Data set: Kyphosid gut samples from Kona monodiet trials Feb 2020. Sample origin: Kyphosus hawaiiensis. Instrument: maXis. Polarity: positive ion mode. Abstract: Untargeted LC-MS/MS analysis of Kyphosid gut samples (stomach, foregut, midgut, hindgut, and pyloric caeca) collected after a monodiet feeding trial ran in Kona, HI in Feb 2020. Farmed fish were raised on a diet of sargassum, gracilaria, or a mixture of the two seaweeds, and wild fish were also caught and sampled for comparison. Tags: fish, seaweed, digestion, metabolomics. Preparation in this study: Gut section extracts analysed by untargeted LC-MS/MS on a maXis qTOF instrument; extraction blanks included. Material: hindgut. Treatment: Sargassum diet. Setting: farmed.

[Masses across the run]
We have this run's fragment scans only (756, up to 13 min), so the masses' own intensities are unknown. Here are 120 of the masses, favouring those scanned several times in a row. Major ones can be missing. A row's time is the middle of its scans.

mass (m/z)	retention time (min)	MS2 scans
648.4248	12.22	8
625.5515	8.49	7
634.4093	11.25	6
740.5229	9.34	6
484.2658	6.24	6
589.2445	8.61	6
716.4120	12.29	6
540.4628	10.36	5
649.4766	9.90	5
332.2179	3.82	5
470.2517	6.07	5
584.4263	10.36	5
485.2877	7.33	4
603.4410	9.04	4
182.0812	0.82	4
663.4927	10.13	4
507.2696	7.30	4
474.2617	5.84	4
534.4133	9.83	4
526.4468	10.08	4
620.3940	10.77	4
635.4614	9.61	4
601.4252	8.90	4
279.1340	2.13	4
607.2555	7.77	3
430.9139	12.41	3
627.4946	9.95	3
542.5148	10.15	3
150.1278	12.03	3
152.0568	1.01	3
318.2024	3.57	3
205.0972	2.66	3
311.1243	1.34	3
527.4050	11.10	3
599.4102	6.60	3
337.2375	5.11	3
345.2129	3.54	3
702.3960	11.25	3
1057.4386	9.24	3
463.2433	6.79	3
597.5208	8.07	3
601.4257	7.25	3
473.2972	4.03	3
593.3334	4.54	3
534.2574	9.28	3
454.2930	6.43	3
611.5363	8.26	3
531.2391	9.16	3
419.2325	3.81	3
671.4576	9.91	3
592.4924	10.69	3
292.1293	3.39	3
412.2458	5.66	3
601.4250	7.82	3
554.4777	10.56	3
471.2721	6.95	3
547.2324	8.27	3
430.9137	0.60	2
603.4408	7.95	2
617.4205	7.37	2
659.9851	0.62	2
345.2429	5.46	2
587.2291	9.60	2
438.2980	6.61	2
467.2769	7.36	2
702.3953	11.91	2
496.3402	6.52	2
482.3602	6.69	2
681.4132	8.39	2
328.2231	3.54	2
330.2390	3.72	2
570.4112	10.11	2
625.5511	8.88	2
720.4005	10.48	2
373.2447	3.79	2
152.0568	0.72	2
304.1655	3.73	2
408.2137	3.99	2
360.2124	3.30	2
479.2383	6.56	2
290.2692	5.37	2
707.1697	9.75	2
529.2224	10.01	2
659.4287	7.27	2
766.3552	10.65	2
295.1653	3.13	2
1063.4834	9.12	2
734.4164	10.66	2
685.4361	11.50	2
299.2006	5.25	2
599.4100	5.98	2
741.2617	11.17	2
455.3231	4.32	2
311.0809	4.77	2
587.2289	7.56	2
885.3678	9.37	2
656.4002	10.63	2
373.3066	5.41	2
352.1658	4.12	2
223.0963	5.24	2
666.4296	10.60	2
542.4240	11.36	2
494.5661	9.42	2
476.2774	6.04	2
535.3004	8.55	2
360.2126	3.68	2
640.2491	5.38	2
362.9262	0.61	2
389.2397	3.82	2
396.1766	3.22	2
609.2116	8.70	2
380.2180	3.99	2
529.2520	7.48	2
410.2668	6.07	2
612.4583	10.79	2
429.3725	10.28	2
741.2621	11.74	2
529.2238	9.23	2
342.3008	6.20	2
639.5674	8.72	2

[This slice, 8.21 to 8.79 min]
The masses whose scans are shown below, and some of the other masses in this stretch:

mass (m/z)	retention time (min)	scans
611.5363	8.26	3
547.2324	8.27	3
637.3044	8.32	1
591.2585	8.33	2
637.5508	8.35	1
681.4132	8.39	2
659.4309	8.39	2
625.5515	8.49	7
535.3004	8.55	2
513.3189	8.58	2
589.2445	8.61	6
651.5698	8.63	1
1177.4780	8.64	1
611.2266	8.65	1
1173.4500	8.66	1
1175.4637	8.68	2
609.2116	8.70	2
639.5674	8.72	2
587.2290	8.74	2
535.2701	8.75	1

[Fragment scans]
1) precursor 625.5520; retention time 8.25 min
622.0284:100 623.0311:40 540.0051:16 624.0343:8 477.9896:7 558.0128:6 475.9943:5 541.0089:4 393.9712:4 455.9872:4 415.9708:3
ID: The ion is C37H73N2O5+. Some main peaks are unassigned, so the spectrum may be mixed.

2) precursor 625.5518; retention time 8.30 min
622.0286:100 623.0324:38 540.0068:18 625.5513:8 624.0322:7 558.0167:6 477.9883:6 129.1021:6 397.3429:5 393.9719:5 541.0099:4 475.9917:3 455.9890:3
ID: The ion is C37H73N2O5+. Some main peaks are unassigned, so the spectrum may be mixed.

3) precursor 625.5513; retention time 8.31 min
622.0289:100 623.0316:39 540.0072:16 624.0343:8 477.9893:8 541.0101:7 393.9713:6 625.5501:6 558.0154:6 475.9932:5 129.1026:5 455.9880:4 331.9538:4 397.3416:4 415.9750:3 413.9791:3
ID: The ion is C37H73N2O5+. Some main peaks are unassigned, so the spectrum may be mixed.

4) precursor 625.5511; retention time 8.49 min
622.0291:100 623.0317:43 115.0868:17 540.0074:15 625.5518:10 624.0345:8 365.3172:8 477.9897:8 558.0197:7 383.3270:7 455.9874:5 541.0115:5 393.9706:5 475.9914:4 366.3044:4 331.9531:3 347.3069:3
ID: The ion is C37H73N2O5+. Some main peaks are unassigned, so the spectrum may be mixed.

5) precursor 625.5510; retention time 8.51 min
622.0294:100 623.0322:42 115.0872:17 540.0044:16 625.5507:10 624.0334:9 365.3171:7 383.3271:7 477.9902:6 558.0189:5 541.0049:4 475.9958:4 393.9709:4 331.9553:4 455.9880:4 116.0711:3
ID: The ion is C37H73N2O5+. Some main peaks are unassigned, so the spectrum may be mixed.

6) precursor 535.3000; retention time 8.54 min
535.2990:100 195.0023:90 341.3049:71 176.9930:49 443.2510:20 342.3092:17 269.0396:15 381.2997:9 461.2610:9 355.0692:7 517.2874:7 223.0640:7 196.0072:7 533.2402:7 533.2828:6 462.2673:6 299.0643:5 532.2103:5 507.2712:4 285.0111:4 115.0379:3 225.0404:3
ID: The ion is C24H49NaO9P+. This ion alone may not settle the call.

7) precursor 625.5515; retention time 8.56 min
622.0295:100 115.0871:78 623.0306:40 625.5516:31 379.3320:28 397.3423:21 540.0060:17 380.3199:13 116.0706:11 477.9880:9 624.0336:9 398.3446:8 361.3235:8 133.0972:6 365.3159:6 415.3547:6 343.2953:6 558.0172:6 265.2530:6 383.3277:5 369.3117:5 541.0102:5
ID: The ion is C37H73N2O5+. Some main peaks are unassigned, so the spectrum may be mixed.

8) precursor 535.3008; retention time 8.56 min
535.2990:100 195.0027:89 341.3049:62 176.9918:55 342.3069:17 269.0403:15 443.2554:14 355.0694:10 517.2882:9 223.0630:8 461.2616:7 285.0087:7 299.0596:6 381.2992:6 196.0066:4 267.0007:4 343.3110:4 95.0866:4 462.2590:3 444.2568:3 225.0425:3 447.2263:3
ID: Probably LPG 18:0, C24H49O9P, as [M+Na]+.
Peak assignments: 95.0866 = C7H11+; 176.9918 = C3H7NaO5P+; 195.0027 = C3H9NaO6P+; 269.0403 = C6H15NaO8P+; 341.3049 = C21H41O3+; 381.2992 = C21H42NaO4+; 535.2990 = precursor

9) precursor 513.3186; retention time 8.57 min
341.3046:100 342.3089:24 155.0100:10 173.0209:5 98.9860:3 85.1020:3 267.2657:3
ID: Elutes with scan 8, and the two masses fit one molecule, C24H49O9P, as [M+Na]+ there and [M+H]+ here. The ion is then C24H50O9P+.

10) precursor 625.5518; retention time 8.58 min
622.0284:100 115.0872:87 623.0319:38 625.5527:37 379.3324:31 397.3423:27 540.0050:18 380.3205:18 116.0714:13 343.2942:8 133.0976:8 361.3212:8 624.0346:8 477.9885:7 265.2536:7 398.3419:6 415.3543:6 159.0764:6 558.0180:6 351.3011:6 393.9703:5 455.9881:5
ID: The ion is C37H73N2O5+.

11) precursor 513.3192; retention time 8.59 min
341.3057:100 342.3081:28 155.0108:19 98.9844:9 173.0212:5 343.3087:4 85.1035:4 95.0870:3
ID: Comes out with scan 8, and the two masses fit one molecule, C24H49O9P, as [M+Na]+ there and [M+H]+ here. Tentatively the lipid LPG 18:0 (C24H49O9P, [M+H]+).
Peak assignments: 98.9844 = H4O4P+; 155.0108 = C3H8O5P+; 173.0212 = C3H10O6P+; 341.3057 = C21H41O3+

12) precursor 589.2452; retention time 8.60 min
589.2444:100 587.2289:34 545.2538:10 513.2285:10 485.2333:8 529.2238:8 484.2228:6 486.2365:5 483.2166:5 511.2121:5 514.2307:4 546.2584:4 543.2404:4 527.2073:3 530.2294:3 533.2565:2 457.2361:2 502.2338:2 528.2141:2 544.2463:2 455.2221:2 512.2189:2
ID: Ion formula probably C35H33N4O5+.

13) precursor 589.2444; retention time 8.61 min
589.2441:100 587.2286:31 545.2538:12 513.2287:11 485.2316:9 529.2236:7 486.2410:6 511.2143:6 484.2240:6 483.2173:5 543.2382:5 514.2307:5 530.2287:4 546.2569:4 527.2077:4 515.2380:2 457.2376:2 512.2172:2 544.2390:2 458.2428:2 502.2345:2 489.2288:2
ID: Ion formula probably C35H33N4O5+.

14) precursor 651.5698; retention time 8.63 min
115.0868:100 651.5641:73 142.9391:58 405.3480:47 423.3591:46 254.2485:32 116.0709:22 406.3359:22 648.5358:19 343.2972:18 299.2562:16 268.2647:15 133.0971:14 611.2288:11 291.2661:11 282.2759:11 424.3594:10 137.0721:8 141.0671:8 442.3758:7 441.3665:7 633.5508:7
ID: Low-mass fragments fit 133.0971 C5H13N2O2+, 116.0709 C5H10NO2+, 115.0868 C5H11N2O+.

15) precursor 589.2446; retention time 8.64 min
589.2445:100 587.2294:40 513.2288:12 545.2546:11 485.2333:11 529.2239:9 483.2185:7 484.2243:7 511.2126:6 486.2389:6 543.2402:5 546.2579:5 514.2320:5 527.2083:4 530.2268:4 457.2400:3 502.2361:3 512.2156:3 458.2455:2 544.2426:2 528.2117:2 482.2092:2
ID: Ion formula probably C35H33N4O5+.

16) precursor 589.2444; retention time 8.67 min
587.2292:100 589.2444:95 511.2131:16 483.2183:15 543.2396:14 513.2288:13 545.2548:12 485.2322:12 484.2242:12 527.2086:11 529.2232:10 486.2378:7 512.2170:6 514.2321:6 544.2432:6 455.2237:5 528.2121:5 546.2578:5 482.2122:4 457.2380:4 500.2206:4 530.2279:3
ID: Ion formula probably C35H33N4O5+.

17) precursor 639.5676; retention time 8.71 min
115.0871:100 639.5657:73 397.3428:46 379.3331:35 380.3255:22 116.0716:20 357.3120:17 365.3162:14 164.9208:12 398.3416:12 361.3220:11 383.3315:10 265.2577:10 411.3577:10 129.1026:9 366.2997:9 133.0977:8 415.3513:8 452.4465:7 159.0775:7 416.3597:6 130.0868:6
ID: Likely formula C38H74N2O5 ([M+H]+, ion C38H75N2O5+). Class: Carboxylic acids and derivatives.
Candidates for C38H74N2O5 [M+H]+, with the chance of each: CCCCCCCCCCCCCCC(=O)OC(CCCCCCCCC)CCCCCCCC(=O)NC(CCCN)C(=O)O: 0.10; CCCCCCCCCCCCCCCC(=O)OC(CCCCCCCCCCCCCC)CC(=O)NC(CCCN)C(=O)O: 0.04; CCCCCCCCCCCCCCCC(CC(=O)NC(CCCN)C(=O)O)OC(=O)CCCCCCCCCCCC(C)C (in silico): 0.04; not listed: 0.82
Peak assignments: 115.0871 = C5H11N2O+; 116.0716 = C5H10NO2+; 129.1026 = C6H13N2O+; 130.0868 = C6H12NO2+; 133.0977 = C5H13N2O2+; 159.0775 = C6H11N2O3+; 357.3120 = C20H41N2O3+; 365.3162 = C22H41N2O2+; 379.3331 = C23H43N2O2+; 397.3428 = C23H45N2O3+; 452.4465 = C29H58NO2+; 639.5657 = precursor

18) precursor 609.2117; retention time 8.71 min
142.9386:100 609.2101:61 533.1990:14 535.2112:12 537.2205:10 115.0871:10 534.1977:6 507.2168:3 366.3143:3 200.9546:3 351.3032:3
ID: Precursor loses C2H2O3 to 535.2112. Low-mass fragments fit 115.0871 C5H11N2O+.

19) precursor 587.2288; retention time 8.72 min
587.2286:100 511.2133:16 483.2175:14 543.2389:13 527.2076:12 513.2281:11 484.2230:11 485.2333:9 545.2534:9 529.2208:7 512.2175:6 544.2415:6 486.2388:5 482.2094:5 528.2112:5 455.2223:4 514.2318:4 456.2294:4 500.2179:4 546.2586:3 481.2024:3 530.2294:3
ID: Precursor loses CO2 to 543.2389, C2H4O2 to 527.2076, C2H2O3 to 513.2281.

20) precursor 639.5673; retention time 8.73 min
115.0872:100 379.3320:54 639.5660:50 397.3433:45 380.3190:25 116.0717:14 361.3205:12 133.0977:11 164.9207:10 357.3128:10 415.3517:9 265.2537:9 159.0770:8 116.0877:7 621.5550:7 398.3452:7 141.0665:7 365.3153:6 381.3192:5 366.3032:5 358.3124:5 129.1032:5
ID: Likely formula C38H74N2O5 ([M+H]+, ion C38H75N2O5+). Class: Carboxylic acids and derivatives.
Candidates for C38H74N2O5 [M+H]+, with the chance of each: CCCCCCCCCCCCCCC(=O)OC(CCCCCCCCC)CCCCCCCC(=O)NC(CCCN)C(=O)O: 0.10; CCCCCCCCCCCCCCCC(=O)OC(CCCCCCCCCCCCCC)CC(=O)NC(CCCN)C(=O)O: 0.04; CCCCCCCCCCCCCCCC(CC(=O)NC(CCCN)C(=O)O)OC(=O)CCCCCCCCCCCC(C)C (in silico): 0.04; not listed: 0.82
Peak assignments: 115.0872 = C5H11N2O+; 116.0717 = C5H10NO2+; 129.1032 = C6H13N2O+; 133.0977 = C5H13N2O2+; 141.0665 = C6H9N2O2+; 159.0770 = C6H11N2O3+; 265.2537 = C18H33O+; 357.3128 = C20H41N2O3+; 379.3320 = C23H43N2O2+; 397.3433 = C23H45N2O3+; 639.5660 = precursor

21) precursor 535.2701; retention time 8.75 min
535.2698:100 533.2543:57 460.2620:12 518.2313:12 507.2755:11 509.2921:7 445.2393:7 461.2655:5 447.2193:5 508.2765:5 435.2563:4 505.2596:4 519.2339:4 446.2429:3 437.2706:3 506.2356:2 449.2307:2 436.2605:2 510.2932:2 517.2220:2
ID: Precursor loses CO to 507.2755. Formula candidates: C27H44NaO7S+ 0.21.

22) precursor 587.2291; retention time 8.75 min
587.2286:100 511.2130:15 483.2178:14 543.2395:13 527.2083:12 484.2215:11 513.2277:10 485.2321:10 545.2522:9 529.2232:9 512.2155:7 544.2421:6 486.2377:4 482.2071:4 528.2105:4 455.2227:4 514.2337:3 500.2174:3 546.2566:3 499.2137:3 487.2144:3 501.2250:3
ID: Precursor loses CO2 to 543.2395, C2H4O2 to 527.2083.

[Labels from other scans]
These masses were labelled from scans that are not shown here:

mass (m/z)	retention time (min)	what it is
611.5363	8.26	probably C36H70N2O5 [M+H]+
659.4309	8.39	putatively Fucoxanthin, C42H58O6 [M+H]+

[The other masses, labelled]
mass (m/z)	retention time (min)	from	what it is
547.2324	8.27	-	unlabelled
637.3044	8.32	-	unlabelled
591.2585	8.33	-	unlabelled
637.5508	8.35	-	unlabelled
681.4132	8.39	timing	probably [M+Na]+ of the molecule that gives 659.4309 (putatively Fucoxanthin)
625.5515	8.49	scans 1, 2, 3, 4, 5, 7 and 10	probably C37H73N2O5+ (the spectrum may be mixed)
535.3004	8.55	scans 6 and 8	likely LPG 18:0, C24H49O9P [M+Na]+
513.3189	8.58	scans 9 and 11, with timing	probably [M+H]+ of the molecule that gives 535.3004 (likely LPG 18:0)
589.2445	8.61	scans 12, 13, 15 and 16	tentatively C35H33N4O5+
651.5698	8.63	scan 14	unlabelled
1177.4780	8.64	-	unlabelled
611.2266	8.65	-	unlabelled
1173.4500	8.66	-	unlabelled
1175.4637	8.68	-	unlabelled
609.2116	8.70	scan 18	unlabelled
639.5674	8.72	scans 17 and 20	probably C38H74N2O5 [M+H]+
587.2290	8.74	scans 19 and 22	unlabelled
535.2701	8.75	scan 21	unlabelled

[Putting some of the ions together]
- At 8.39 min, 2 masses probably come from one molecule, putatively Fucoxanthin (C42H58O6): 659.4309 [M+H]+ and 681.4132 [M+Na]+.
- At 8.55 min, 2 masses probably come from one molecule, likely LPG 18:0 (C24H49O9P): 535.3004 [M+Na]+ and 513.3189 [M+H]+.